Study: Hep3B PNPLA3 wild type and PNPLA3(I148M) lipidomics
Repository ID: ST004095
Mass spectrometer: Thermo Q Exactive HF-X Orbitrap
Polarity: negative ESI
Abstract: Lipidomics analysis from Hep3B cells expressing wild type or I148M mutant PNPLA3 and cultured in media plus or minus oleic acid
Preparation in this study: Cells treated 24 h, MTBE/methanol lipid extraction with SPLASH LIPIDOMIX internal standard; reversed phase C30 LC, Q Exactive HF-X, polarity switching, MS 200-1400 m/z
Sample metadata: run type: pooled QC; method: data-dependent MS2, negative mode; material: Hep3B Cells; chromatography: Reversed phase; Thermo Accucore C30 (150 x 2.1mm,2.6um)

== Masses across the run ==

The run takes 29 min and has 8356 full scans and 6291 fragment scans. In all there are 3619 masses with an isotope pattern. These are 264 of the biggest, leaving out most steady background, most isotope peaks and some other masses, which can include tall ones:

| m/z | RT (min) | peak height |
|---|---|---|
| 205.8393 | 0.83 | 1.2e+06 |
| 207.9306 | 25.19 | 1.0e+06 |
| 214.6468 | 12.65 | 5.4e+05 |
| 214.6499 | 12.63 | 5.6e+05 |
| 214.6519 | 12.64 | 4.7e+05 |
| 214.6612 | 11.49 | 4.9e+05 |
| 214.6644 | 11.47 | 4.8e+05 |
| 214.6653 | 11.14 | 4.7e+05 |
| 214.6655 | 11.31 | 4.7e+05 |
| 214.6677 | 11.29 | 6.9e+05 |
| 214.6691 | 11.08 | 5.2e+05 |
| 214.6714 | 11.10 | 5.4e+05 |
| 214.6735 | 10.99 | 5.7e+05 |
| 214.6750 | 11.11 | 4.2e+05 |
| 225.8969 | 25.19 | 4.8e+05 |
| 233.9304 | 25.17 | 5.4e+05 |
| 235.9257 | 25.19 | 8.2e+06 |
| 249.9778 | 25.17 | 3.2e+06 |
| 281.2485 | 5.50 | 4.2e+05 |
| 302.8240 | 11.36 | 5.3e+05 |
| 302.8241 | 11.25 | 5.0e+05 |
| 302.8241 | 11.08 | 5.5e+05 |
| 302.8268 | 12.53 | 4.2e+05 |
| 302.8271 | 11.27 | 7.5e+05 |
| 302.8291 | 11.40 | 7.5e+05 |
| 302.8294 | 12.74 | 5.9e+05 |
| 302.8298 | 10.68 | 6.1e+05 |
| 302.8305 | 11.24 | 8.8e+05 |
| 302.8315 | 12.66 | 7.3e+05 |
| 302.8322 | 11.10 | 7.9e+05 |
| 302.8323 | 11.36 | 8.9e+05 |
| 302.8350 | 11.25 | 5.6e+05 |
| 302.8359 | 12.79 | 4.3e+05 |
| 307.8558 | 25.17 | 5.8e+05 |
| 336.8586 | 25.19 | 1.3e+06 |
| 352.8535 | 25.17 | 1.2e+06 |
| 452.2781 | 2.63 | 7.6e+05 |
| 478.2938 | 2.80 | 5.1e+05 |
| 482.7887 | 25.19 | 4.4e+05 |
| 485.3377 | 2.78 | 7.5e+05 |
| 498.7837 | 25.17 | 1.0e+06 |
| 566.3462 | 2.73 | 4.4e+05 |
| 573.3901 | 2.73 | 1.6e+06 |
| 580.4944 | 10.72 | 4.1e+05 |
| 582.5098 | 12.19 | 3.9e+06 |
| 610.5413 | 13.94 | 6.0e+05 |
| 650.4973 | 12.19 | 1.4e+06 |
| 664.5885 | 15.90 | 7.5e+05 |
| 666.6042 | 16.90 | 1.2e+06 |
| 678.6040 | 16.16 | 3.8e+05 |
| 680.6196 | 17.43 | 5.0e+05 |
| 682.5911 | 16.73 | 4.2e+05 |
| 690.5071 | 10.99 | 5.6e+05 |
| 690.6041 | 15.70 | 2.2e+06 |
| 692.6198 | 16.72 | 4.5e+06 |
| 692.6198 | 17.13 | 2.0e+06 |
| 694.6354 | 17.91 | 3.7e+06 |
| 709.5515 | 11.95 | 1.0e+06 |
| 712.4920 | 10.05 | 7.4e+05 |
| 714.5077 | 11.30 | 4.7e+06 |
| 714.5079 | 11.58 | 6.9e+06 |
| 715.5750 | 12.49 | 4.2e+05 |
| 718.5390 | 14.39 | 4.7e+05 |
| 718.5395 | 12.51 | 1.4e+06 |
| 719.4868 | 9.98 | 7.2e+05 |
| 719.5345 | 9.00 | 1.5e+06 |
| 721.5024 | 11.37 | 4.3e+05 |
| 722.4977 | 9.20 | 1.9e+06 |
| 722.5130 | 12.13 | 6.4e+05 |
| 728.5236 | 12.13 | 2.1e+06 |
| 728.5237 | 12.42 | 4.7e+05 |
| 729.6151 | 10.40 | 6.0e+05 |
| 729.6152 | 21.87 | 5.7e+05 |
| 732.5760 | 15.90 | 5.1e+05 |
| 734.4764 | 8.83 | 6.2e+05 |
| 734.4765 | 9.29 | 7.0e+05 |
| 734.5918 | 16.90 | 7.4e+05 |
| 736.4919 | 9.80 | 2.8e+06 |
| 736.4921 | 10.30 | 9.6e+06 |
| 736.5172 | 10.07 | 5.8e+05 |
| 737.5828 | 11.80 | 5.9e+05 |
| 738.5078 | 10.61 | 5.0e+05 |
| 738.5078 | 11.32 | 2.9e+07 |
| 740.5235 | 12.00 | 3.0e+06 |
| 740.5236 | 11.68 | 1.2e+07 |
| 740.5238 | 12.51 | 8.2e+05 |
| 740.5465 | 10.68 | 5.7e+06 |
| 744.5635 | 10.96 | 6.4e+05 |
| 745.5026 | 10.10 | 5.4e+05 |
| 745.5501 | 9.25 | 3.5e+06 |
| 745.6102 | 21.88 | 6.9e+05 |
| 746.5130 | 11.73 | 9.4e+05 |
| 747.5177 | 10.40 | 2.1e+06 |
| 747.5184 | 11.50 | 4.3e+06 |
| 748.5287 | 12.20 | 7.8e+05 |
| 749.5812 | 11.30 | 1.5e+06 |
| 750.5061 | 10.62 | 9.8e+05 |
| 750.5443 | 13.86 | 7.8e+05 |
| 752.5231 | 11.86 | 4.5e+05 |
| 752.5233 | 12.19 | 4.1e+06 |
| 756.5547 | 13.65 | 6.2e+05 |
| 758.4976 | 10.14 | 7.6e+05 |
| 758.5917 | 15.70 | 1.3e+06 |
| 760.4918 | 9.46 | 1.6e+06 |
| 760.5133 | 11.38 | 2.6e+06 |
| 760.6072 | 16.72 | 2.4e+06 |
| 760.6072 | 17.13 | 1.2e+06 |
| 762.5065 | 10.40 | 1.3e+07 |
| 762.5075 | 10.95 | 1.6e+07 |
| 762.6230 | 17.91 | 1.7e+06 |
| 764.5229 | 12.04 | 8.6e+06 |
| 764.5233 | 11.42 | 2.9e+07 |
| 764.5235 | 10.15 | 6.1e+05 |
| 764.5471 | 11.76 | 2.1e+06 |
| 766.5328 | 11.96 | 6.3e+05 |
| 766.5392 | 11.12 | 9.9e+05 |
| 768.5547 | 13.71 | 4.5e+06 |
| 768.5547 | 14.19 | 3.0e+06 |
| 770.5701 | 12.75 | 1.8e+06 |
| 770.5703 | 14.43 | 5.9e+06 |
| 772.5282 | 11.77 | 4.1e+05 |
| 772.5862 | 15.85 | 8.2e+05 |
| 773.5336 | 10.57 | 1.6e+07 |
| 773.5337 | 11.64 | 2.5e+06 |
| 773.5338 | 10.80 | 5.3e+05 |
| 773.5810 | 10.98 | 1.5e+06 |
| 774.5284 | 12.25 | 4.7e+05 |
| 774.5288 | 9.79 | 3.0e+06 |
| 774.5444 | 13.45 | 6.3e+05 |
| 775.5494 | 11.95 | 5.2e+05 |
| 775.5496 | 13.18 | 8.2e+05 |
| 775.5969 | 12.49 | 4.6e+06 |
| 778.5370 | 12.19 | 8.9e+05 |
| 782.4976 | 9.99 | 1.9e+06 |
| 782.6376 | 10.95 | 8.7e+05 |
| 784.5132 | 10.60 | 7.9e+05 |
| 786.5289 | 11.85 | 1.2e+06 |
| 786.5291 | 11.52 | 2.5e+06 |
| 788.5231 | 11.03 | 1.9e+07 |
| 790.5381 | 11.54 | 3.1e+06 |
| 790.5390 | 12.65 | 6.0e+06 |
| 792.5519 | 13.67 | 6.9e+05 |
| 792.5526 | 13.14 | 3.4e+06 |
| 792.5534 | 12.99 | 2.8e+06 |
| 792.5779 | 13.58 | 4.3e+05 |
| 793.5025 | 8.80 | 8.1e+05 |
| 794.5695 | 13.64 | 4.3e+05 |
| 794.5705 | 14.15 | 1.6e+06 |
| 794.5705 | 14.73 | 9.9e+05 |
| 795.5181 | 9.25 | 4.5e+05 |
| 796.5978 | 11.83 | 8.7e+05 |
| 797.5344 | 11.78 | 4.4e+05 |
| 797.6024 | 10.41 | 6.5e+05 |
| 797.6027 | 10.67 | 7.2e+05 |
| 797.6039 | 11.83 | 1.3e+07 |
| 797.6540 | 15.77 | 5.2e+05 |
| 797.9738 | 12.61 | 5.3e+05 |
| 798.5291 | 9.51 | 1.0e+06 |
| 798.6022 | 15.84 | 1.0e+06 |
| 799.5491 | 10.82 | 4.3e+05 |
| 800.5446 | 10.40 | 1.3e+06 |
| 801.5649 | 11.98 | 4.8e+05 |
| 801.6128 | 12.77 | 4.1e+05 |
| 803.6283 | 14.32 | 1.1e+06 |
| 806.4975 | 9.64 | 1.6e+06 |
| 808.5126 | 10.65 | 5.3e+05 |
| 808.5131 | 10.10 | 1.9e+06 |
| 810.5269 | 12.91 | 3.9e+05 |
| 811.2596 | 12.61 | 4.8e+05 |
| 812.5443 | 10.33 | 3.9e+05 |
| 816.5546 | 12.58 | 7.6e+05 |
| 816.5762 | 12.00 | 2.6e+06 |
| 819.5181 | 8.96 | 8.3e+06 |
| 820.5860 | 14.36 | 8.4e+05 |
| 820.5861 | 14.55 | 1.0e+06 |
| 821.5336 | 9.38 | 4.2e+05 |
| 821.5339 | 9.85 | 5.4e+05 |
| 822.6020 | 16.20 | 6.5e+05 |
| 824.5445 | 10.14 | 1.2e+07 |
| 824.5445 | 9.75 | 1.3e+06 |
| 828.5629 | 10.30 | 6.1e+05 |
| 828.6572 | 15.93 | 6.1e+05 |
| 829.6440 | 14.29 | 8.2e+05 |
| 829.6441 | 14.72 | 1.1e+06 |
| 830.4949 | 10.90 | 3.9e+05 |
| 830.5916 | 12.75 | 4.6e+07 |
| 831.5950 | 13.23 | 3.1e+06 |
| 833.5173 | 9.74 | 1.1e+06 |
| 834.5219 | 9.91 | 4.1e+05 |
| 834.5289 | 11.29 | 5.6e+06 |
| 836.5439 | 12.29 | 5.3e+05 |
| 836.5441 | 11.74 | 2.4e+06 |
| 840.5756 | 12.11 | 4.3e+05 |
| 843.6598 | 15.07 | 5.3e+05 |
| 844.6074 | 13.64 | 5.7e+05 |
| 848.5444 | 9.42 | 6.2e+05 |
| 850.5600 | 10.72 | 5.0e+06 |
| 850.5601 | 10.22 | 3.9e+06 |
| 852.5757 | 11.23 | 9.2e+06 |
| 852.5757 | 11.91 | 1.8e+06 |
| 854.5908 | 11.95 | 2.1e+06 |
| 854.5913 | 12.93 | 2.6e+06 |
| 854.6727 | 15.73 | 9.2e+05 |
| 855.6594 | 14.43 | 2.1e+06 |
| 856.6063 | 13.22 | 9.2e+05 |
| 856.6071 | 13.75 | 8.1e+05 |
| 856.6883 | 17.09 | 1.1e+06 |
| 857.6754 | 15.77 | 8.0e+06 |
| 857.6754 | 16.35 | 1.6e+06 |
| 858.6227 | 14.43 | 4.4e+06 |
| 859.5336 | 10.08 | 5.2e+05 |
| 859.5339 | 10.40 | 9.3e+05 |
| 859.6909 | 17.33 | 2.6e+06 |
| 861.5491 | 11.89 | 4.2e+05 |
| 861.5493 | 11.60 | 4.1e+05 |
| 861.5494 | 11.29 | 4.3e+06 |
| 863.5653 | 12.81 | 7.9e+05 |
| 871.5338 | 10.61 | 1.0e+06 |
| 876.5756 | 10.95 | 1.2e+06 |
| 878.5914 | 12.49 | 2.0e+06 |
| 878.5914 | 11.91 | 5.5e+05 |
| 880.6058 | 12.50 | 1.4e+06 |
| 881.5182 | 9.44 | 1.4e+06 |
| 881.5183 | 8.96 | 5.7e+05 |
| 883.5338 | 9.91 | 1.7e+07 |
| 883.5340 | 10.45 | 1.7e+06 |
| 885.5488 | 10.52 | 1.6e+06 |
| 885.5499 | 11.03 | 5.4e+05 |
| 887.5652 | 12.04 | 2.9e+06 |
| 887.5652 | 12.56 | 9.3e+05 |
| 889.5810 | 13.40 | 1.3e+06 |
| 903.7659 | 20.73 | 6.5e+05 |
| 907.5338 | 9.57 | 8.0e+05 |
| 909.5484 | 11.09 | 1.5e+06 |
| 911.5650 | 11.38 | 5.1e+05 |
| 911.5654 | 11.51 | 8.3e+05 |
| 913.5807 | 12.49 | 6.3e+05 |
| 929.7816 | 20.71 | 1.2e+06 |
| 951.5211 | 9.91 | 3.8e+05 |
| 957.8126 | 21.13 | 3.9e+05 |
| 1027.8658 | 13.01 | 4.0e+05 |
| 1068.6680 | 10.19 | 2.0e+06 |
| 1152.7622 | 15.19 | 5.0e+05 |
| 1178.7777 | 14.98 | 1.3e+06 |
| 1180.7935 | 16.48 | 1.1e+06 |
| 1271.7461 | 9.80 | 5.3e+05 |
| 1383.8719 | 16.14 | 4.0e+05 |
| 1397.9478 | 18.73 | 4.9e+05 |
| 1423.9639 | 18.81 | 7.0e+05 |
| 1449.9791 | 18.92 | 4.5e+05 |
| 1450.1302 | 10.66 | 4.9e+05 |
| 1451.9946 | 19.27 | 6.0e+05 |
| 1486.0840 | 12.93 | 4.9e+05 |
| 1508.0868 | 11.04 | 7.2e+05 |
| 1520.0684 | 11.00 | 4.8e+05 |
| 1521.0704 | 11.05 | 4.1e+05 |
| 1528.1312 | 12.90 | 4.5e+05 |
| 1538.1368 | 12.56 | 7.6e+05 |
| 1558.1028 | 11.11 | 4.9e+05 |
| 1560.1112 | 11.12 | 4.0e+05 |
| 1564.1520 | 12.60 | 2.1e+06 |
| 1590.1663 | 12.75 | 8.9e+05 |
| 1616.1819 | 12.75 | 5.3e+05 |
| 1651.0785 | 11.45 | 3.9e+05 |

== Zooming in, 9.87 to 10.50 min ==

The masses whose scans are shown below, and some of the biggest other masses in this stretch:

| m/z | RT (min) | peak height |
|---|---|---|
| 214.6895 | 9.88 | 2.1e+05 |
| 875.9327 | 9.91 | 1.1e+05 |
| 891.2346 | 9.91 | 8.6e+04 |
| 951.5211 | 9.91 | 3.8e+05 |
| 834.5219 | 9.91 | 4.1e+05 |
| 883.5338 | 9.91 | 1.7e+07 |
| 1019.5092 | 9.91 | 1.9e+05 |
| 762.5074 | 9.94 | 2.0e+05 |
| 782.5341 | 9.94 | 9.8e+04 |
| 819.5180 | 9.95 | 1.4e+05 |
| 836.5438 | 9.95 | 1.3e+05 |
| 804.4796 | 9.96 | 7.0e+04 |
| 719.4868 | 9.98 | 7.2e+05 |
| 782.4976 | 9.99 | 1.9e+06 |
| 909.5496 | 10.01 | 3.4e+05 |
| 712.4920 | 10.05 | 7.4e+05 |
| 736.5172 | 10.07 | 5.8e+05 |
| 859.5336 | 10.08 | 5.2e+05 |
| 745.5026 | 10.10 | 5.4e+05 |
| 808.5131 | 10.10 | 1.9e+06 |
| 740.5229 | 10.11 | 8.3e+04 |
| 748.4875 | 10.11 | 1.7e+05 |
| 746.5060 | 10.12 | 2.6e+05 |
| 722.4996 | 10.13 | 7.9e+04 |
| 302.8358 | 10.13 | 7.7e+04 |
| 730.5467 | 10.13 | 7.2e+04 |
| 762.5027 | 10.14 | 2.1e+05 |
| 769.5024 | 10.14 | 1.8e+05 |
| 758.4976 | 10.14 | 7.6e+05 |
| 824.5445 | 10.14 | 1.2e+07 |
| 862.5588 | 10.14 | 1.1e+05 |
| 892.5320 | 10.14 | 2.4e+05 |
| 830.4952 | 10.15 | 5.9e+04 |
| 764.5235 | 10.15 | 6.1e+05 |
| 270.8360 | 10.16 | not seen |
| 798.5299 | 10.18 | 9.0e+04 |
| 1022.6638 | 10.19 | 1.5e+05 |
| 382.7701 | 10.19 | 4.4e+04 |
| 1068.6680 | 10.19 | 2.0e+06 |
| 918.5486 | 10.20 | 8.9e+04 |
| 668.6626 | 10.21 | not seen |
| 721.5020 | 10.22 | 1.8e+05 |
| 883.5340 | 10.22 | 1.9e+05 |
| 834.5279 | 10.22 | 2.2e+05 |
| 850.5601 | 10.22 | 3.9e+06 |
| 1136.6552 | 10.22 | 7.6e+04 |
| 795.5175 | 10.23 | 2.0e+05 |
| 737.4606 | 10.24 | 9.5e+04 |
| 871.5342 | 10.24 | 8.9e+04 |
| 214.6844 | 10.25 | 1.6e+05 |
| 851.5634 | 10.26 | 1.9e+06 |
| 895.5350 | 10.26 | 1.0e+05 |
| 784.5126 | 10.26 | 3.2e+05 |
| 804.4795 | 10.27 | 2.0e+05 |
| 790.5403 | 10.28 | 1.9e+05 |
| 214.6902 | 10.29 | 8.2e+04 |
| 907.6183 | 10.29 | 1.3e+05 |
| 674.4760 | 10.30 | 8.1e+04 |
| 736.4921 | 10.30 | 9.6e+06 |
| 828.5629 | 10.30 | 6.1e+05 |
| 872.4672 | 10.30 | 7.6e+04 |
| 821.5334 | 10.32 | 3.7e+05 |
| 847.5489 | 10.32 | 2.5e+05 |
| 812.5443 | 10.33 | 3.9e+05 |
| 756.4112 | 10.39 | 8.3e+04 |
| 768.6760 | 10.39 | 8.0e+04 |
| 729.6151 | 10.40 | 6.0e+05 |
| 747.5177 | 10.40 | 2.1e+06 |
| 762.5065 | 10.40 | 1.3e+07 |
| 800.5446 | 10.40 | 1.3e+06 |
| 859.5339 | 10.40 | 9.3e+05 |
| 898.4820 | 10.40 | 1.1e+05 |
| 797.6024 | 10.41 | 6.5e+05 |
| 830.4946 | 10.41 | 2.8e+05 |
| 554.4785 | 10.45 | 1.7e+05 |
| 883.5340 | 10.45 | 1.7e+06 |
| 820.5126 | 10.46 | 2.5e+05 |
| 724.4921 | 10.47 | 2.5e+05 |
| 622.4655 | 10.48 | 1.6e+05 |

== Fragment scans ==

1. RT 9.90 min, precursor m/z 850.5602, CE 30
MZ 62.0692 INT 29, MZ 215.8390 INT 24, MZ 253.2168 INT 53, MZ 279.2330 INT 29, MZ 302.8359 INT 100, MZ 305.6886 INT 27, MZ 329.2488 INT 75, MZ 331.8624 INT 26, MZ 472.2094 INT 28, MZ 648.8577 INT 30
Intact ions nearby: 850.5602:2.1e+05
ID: Best ion formula, uncertain: C47H81NO10P-. Much of the strong signal is not assigned to this ion.

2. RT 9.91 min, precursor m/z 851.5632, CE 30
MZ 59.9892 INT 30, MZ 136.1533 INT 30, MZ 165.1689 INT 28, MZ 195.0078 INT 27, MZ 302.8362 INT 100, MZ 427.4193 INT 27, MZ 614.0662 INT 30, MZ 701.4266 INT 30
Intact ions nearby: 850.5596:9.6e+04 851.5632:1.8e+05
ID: Best ion formula, uncertain: C47H81NO10P-. The selected precursor is its M+1 isotope peak.

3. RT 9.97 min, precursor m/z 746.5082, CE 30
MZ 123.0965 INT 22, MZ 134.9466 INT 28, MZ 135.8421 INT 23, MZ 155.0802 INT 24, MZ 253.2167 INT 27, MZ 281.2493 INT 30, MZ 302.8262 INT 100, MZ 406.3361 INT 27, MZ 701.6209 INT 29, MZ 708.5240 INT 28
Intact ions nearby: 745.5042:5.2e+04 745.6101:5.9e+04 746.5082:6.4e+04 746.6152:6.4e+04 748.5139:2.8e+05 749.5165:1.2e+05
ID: Best ion formula, uncertain: C40H74O10P-. The selected precursor is its M+1 isotope peak.

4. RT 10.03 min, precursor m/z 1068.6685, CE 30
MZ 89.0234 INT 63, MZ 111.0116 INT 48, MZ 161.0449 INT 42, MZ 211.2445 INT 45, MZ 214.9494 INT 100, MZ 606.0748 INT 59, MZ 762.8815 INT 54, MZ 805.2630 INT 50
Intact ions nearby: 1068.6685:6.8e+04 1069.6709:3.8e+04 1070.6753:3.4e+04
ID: Likely formula C52H97NO18 ([M+HCOO]-, ion C53H98NO20-). Much of the strong signal is not assigned to this ion.

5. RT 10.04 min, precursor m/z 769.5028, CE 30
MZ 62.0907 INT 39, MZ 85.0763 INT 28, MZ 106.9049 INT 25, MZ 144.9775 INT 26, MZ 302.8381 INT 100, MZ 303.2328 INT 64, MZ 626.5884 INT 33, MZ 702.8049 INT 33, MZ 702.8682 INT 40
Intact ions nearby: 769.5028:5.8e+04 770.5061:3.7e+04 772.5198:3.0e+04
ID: Best ion formula, uncertain: C42H74O10P-. Much of the strong signal is not assigned to this ion.

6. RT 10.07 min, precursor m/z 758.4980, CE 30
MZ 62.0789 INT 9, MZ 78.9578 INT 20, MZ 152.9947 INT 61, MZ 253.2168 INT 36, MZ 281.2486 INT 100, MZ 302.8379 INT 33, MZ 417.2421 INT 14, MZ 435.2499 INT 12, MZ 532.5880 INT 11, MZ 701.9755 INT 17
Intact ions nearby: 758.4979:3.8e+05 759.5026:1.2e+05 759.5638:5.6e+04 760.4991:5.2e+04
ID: Best ion formula, uncertain: C40H73NO10P-. This ion alone may not settle the call. Confidence 0.81.
Peak assignments:
  152.9947 C3H6O5P-
  253.2168 C16H29O2-
  281.2486 C18H33O2-

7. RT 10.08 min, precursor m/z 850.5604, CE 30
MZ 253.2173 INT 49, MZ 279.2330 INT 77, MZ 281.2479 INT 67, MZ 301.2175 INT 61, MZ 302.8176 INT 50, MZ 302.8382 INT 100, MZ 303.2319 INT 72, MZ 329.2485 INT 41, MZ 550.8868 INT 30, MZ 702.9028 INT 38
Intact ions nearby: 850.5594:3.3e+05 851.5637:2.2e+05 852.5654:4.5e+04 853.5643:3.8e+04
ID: Best ion formula, uncertain: C47H81NO10P-. Confidence 0.80. Class: Glycerophospholipids.
Peak assignments:
  253.2173 C16H29O2-
  279.2330 C18H31O2-
  281.2479 C18H33O2-
  301.2175 C20H29O2-
  303.2319 C20H31O2-
  329.2485 C22H33O2-

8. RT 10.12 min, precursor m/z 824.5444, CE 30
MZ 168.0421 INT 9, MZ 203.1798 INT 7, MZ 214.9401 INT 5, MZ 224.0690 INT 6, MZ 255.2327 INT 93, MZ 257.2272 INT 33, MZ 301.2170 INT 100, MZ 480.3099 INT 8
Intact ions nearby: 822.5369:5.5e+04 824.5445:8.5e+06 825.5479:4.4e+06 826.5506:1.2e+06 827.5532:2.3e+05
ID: Lipid PC 36:5 (C44H78NO8P, [M+HCOO]-); chains and positions are not fixed. Confidence 0.91.
Peak assignments:
  168.0421 C4H11NO4P-
  203.1798 C15H23-
  224.0690 C7H15NO5P-
  255.2327 C16H31O2-
  257.2272 C19H29-
  301.2170 C20H29O2-
  480.3099 C23H47NO7P-

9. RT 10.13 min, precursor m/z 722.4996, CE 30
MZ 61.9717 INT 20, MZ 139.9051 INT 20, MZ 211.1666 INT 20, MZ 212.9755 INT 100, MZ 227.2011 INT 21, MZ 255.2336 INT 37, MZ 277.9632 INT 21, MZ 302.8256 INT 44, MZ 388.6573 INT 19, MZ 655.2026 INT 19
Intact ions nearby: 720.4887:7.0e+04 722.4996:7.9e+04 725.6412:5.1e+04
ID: Best ion formula, uncertain: C37H73NO10P-. This ion alone may not settle the call.

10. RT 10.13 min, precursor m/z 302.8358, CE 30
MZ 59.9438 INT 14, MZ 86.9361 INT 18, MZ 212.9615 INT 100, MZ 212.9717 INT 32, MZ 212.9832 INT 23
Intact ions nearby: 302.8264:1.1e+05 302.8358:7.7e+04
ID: Reads as inorganic or metal-containing ion. Confidence 0.65. The spectrum may be mixed.

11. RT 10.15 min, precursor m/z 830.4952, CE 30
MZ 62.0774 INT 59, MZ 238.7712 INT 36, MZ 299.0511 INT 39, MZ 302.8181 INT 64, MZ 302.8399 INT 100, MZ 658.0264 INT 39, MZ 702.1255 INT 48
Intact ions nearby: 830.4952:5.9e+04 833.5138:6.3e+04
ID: Ion formula C44H74NNaO10P-; adduct and structure open. This ion alone may not settle the call. Much of the strong signal is not assigned to this ion.

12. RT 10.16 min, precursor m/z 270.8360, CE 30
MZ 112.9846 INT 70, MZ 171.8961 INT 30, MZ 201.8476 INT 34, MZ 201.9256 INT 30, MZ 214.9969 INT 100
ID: Reads as inorganic or metal-containing ion. Confidence 0.65.

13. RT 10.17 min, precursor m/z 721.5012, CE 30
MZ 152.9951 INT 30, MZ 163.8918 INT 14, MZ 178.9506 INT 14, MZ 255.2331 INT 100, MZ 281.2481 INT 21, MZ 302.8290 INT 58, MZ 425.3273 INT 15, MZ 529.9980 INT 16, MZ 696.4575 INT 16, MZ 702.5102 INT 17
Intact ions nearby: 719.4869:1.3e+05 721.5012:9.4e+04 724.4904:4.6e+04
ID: phosphatidylglycerol (or its isomer BMP); PG 16:0_16:0; C38H75O10P; [M-H]-.
Peak assignments:
  152.9951 C3H6O5P-
  255.2331 C16H31O2-
  281.2481 C18H33O2-
  425.3273 C25H45O5-

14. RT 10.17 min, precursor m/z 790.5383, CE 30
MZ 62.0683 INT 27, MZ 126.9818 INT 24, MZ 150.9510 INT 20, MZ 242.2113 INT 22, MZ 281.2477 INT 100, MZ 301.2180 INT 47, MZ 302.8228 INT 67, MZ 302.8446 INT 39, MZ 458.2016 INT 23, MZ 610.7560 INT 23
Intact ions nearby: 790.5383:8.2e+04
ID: Best ion formula, uncertain: C45H77NO8P-. Much of the strong signal is not assigned to this ion.

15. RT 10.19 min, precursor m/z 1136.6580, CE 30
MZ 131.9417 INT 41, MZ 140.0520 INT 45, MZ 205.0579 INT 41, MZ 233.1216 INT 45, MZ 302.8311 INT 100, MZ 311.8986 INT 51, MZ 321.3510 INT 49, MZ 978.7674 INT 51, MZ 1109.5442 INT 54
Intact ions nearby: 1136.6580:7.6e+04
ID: Elutes with scan 4, and together they fit one molecule, C52H97NO18, as [M+HCOO]- there and [M+HCOO+HCOONa]- here. So this ion is probably C54H99NNaO22-.

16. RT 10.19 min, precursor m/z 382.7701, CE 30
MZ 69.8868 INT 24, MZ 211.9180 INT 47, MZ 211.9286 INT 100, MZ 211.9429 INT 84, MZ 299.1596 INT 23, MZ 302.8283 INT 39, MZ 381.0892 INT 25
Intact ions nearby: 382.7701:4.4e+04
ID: Reads as inorganic or metal-containing ion. Confidence 0.65.

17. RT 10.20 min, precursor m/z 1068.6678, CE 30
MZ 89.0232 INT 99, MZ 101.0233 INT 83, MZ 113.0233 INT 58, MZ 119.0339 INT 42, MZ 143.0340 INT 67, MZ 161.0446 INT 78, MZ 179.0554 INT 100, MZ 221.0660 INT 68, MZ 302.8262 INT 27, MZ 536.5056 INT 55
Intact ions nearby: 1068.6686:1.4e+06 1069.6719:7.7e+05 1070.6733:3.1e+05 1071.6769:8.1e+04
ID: Likely formula C52H97NO18 ([M+HCOO]-, ion C53H98NO20-). Confidence 0.94. Class: Sphingolipids.
Candidates for C52H97NO18 [M+HCOO]-, with the chance of each:
  CCCCCCCCCCCCCC=CC(O)C(COC1OC(CO)C(OC2OC(CO)C(OC3OC(CO)C(O)C(O)C3O)C(O)C2O)C(O)C1O)NC(=O)CCCCCCCCCCCCCCC (0.14)
  iGb3Cer d18:0/16:1, CCCCCCCCCC=CCCCCC(=O)NC(COC1OC(CO)C(OC2OC(CO)C(O)C(OC3OC(CO)C(O)C(O)C3O)C2O)C(O)C1O)C(O)CCCCCCCCCCCCCCC (0.10)
  CCCCCCCCCCCCCC=CC(O)C(COC1OC(COC2OC(COC3OC(CO)C(O)C(O)C3O)C(O)C(O)C2O)C(O)C(O)C1O)NC(=O)CCCCCCCCCCCCCCC (0.04)
  something else (0.72)
Peak assignments:
  113.0233 C5H5O3-
  119.0339 C4H7O4-
  143.0340 C6H7O4-
  161.0446 C6H9O5-
  179.0554 C6H11O6-
  221.0660 C8H13O7-

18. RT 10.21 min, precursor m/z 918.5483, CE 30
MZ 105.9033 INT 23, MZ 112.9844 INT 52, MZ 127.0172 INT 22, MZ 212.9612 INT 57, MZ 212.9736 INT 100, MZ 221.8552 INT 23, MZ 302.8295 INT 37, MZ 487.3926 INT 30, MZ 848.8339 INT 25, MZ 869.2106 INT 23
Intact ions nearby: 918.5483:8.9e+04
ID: Best ion formula, uncertain: C48H82NNaO12P-. This ion alone may not settle the call.

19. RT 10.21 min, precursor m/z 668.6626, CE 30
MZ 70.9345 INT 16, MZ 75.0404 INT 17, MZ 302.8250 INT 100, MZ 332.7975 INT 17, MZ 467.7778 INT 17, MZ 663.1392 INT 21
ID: Reads as inorganic or metal-containing ion. Confidence 0.65.

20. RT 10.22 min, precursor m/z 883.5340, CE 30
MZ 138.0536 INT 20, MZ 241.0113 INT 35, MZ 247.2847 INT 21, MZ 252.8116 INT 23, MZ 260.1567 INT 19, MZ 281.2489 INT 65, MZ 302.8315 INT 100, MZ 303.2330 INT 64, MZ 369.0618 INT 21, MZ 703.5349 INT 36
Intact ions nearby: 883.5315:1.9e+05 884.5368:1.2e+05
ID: Lipid: PI 18:1_20:4 (C47H81O13P, [M-H]-).
Peak assignments:
  241.0113 C6H10O8P-
  260.1567 C20H20-•
  281.2489 C18H33O2-
  303.2330 C20H31O2-
  369.0618 C19H13O8-
  703.5349 C39H75O10-

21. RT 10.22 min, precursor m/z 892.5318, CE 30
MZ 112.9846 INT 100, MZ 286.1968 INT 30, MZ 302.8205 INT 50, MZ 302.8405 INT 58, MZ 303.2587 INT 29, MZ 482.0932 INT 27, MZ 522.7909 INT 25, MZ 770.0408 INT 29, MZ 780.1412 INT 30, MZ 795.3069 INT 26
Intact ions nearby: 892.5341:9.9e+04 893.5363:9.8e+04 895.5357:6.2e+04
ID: Comes out with scan 8, and together they fit one molecule, C44H78NO8P, as [M+HCOO]- there and [M+HCOO+HCOONa]- here. That would make the ion C46H80NNaO12P-.

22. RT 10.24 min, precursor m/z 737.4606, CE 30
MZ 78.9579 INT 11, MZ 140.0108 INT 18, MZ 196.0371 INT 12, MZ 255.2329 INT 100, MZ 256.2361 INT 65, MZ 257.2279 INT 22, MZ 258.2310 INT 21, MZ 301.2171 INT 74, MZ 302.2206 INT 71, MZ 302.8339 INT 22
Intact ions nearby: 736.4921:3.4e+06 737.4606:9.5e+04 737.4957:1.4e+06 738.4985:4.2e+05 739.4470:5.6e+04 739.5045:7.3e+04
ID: Best ion formula, uncertain: C37H70O12P-. The spectrum may be mixed.
Peak assignments:
  140.0108 C6H4O4-•
  196.0371 C9H8O5-•
  255.2329 C16H31O2-
  257.2279 C19H29-
  301.2171 C20H29O2-

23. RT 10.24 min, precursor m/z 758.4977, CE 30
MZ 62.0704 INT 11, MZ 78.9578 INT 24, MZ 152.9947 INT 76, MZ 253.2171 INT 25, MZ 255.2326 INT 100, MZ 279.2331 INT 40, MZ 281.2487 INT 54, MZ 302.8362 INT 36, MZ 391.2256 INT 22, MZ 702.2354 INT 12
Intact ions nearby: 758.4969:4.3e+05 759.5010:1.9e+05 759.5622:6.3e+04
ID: Ion formula C40H73NO10P-; adduct and structure open. This ion alone may not settle the call. Confidence 0.95.
Peak assignments:
  152.9947 C3H6O5P-
  253.2171 C16H29O2-
  255.2326 C16H31O2-
  279.2331 C18H31O2-
  281.2487 C18H33O2-
  391.2256 C19H36O6P-

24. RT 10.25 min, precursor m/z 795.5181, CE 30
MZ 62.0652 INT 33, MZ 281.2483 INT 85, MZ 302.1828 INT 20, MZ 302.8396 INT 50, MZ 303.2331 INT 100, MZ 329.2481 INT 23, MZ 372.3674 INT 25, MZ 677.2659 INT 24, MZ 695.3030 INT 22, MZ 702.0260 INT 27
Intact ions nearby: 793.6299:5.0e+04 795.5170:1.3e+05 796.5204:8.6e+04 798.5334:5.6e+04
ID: Ion formula C44H76O10P-; adduct and structure open. Much of the strong signal is not assigned to this ion.

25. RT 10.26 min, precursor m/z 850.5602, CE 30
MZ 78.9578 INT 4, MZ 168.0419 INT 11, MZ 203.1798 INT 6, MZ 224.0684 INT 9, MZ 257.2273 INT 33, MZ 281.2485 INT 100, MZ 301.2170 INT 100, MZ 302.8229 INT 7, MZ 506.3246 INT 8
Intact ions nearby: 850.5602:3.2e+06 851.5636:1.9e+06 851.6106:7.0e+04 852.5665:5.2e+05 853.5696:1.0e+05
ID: Likely formula C46H80NO8P ([M+HCOO]-, ion C47H81NO10P-). Confidence 0.93.
Peak assignments:
  168.0419 C8H8O4-•
  203.1798 C15H23-
  224.0684 C7H15NO5P-
  257.2273 C19H29-
  281.2485 C18H33O2-
  301.2170 C20H29O2-
  506.3246 C25H49NO7P-

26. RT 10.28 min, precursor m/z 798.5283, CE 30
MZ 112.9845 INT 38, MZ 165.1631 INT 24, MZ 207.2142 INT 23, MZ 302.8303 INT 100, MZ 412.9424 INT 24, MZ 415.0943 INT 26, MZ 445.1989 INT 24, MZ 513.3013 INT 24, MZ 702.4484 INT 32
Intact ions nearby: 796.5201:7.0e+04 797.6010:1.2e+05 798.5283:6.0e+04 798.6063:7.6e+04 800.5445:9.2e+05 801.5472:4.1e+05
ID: Best ion formula, uncertain: C43H77NO10P-. Much of the strong signal is not assigned to this ion. The spectrum may be mixed.

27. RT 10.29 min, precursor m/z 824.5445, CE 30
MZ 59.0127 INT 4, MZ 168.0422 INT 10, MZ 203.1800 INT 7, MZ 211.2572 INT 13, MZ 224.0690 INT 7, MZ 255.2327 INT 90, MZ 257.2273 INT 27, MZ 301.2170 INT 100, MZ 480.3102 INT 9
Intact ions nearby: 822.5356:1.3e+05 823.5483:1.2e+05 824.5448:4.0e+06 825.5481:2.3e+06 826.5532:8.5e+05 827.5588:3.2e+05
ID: Likely the lipid PC 36:5 (C44H78NO8P, [M+HCOO]-). Confidence 0.89.
Peak assignments:
  168.0422 C4H11NO4P-
  203.1800 C15H23-
  224.0690 C7H15NO5P-
  255.2327 C16H31O2-
  257.2273 C19H29-
  301.2170 C20H29O2-
  480.3102 C23H47NO7P-

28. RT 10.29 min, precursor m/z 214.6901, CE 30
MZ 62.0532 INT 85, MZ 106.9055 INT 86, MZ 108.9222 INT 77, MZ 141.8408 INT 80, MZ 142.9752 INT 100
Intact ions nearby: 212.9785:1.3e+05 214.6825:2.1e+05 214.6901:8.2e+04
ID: Reads as inorganic or metal-containing ion. Confidence 0.65. The spectrum may be mixed.

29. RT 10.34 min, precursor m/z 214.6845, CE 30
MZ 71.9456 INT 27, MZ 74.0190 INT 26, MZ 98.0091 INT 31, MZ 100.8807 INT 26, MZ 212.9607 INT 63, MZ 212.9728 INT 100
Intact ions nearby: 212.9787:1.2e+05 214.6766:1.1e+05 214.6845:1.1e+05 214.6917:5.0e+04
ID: Reads as inorganic or metal-containing ion. Confidence 0.65. The spectrum may be mixed.

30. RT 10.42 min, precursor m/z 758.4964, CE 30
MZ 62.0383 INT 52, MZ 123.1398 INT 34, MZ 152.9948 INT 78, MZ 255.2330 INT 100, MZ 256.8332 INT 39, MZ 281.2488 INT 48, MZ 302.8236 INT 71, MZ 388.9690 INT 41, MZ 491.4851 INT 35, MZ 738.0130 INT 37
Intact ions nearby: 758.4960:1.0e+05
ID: Best ion formula, uncertain: C40H73NO10P-. This ion alone may not settle the call.

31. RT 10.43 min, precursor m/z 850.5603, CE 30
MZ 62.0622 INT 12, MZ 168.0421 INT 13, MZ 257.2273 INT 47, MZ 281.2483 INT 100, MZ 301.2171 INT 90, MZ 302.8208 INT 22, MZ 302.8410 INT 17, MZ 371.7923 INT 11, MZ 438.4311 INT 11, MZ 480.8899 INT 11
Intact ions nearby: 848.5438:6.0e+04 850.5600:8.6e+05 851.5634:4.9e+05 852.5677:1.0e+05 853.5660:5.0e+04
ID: Likely formula C46H80NO8P ([M+HCOO]-, ion C47H81NO10P-). Confidence 0.88. Class: Glycerophospholipids.
Peak assignments:
  168.0421 C4H11NO4P-
  257.2273 C19H29-
  281.2483 C18H33O2-
  301.2171 C20H29O2-
  438.4311 C28H56NO2-

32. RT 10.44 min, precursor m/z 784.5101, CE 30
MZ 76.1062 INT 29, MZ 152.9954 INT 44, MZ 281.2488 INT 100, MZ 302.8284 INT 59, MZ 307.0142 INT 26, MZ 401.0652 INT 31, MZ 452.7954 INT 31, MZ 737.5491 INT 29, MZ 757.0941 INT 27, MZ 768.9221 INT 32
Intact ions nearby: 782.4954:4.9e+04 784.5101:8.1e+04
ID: Best ion formula, uncertain: C42H75NO10P-. This scan alone may not settle the call.

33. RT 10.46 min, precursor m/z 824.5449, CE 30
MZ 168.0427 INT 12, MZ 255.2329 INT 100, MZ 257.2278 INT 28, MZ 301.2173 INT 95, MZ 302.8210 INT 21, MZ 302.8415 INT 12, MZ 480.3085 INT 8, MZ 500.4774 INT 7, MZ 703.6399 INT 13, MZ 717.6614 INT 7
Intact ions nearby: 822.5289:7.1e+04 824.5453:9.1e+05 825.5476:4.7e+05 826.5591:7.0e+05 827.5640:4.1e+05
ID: Likely the lipid PC 36:5 (C44H78NO8P, [M+HCOO]-). Confidence 0.86.
Peak assignments:
  168.0427 C4H11NO4P-
  255.2329 C16H31O2-
  257.2278 C19H29-
  301.2173 C20H29O2-
  480.3085 C23H47NO7P-

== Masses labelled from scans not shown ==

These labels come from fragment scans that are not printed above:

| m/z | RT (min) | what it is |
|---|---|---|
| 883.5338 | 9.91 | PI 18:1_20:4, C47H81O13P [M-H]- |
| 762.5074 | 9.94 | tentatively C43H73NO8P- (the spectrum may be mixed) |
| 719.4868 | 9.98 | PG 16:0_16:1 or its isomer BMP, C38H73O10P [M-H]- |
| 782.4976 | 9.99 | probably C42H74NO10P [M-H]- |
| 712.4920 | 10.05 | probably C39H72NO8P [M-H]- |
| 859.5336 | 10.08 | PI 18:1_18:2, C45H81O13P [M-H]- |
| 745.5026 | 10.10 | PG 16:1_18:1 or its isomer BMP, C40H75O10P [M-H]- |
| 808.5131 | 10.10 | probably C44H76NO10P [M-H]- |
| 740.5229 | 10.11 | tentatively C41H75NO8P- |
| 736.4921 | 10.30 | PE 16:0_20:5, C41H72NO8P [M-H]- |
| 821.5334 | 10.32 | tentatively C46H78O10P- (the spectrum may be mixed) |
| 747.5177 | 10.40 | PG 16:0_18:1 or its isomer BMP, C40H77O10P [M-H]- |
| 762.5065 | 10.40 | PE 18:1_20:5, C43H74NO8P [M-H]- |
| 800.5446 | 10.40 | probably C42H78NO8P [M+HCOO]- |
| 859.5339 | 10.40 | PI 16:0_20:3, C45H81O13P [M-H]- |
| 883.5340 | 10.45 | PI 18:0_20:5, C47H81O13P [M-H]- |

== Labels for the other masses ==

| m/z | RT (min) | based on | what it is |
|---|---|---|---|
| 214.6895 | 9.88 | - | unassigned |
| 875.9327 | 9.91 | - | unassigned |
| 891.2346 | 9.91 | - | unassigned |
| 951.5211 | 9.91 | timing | probably [M-H+HCOONa]- of the molecule that gives 883.5338 (PI 18:1_20:4) |
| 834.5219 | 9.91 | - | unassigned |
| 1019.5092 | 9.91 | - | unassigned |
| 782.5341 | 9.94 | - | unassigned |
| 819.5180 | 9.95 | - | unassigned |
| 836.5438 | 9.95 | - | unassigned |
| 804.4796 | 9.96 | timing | probably [M+Na-2H]- of the molecule that gives 782.4976 (C42H74NO10P) |
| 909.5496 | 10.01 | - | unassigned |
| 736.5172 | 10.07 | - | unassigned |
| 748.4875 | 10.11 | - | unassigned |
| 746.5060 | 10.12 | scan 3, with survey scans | probably an isotope peak of 745.5026 |
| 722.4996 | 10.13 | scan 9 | tentatively C37H73NO10P- |
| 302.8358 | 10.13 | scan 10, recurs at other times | probably an inorganic or metal-containing ion (perhaps background, or a peak's tail) |
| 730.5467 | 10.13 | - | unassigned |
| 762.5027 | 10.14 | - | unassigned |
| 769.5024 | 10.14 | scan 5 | tentatively C42H74O10P- (the spectrum may be mixed) |
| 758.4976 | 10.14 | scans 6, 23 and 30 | tentatively C40H73NO10P- |
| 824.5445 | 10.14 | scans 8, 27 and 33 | PC 36:5, C44H78NO8P [M+HCOO]- |
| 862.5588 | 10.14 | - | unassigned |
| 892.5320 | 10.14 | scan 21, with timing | probably [M+HCOO+HCOONa]- of the molecule that gives 824.5445 (PC 36:5) |
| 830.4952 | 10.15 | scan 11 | probably C44H74NNaO10P- (the spectrum may be mixed) |
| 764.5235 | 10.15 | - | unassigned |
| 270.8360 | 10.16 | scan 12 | probably an inorganic or metal-containing ion (not in the survey scan, so doubtful) |
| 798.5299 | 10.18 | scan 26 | tentatively C43H77NO10P- (the spectrum may be mixed) |
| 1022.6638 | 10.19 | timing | probably [M-H]- of the molecule that gives 1068.6680 (C52H97NO18) |
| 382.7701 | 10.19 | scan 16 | probably an inorganic or metal-containing ion |
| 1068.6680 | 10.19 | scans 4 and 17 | probably C52H97NO18 [M+HCOO]- (the spectrum may be mixed) |
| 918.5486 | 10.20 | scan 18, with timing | probably [M+HCOO+HCOONa]- of the molecule that gives 850.5601 (C46H80NO8P) |
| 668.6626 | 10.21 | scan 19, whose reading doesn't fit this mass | unassigned |
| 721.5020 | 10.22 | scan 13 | PG 16:0_16:0 or its isomer BMP, C38H75O10P [M-H]- |
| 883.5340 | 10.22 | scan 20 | PI 18:1_20:4, C47H81O13P [M-H]- |
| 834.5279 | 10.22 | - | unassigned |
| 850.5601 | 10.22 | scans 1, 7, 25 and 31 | probably C46H80NO8P [M+HCOO]- |
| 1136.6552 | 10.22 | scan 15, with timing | probably [M+HCOO+HCOONa]- of the molecule that gives 1068.6680 (C52H97NO18) |
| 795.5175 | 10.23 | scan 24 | probably C44H76O10P- (the spectrum may be mixed) |
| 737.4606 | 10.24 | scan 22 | tentatively C37H70O12P- (the spectrum may be mixed) |
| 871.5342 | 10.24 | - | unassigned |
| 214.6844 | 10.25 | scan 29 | probably an inorganic or metal-containing ion |
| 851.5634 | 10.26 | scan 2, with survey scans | probably an isotope peak of 850.5601 |
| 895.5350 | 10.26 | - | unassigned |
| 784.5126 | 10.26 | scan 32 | tentatively C42H75NO10P- |
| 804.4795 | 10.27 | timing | probably [M-H+HCOONa]- of the molecule that gives 736.4921 (PE 16:0_20:5) |
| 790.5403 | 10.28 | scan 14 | tentatively C45H77NO8P- (the spectrum may be mixed) |
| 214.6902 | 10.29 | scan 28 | probably an inorganic or metal-containing ion |
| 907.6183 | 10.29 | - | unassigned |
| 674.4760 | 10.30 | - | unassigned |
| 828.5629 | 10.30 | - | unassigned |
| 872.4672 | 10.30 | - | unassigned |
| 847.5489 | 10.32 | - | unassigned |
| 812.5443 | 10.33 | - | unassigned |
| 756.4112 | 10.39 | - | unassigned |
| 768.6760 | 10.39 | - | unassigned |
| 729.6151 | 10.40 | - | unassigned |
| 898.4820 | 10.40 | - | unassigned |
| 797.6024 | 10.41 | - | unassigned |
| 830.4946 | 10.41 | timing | probably [M-H+HCOONa]- of the molecule that gives 762.5065 (PE 18:1_20:5) |
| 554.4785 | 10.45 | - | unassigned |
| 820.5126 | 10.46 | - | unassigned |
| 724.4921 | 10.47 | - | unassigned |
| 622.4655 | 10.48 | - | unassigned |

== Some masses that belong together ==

- At 9.91 min, 2 masses probably come from one molecule, PI 18:1_20:4 (C47H81O13P): 883.5338 [M-H]- and 951.5211 [M-H+HCOONa]-.
- At 9.99 min, 2 masses probably come from one molecule, C42H74NO10P: 782.4976 [M-H]- and 804.4796 [M+Na-2H]-.
- At 10.14 min, 2 masses probably come from one molecule, PC 36:5 (C44H78NO8P): 824.5445 [M+HCOO]- and 892.5320 [M+HCOO+HCOONa]-.
- At 10.19 min, 3 masses probably come from one molecule, C52H97NO18: 1068.6680 [M+HCOO]-, 1022.6638 [M-H]- and 1136.6552 [M+HCOO+HCOONa]-.
- At 10.22 min, 2 masses probably come from one molecule, C46H80NO8P: 850.5601 [M+HCOO]- and 918.5486 [M+HCOO+HCOONa]-.
- At 10.30 min, 2 masses probably come from one molecule, PE 16:0_20:5 (C41H72NO8P): 736.4921 [M-H]- and 804.4795 [M-H+HCOONa]-.
- At 10.40 min, 2 masses probably come from one molecule, PE 18:1_20:5 (C43H74NO8P): 762.5065 [M-H]- and 830.4946 [M-H+HCOONa]-.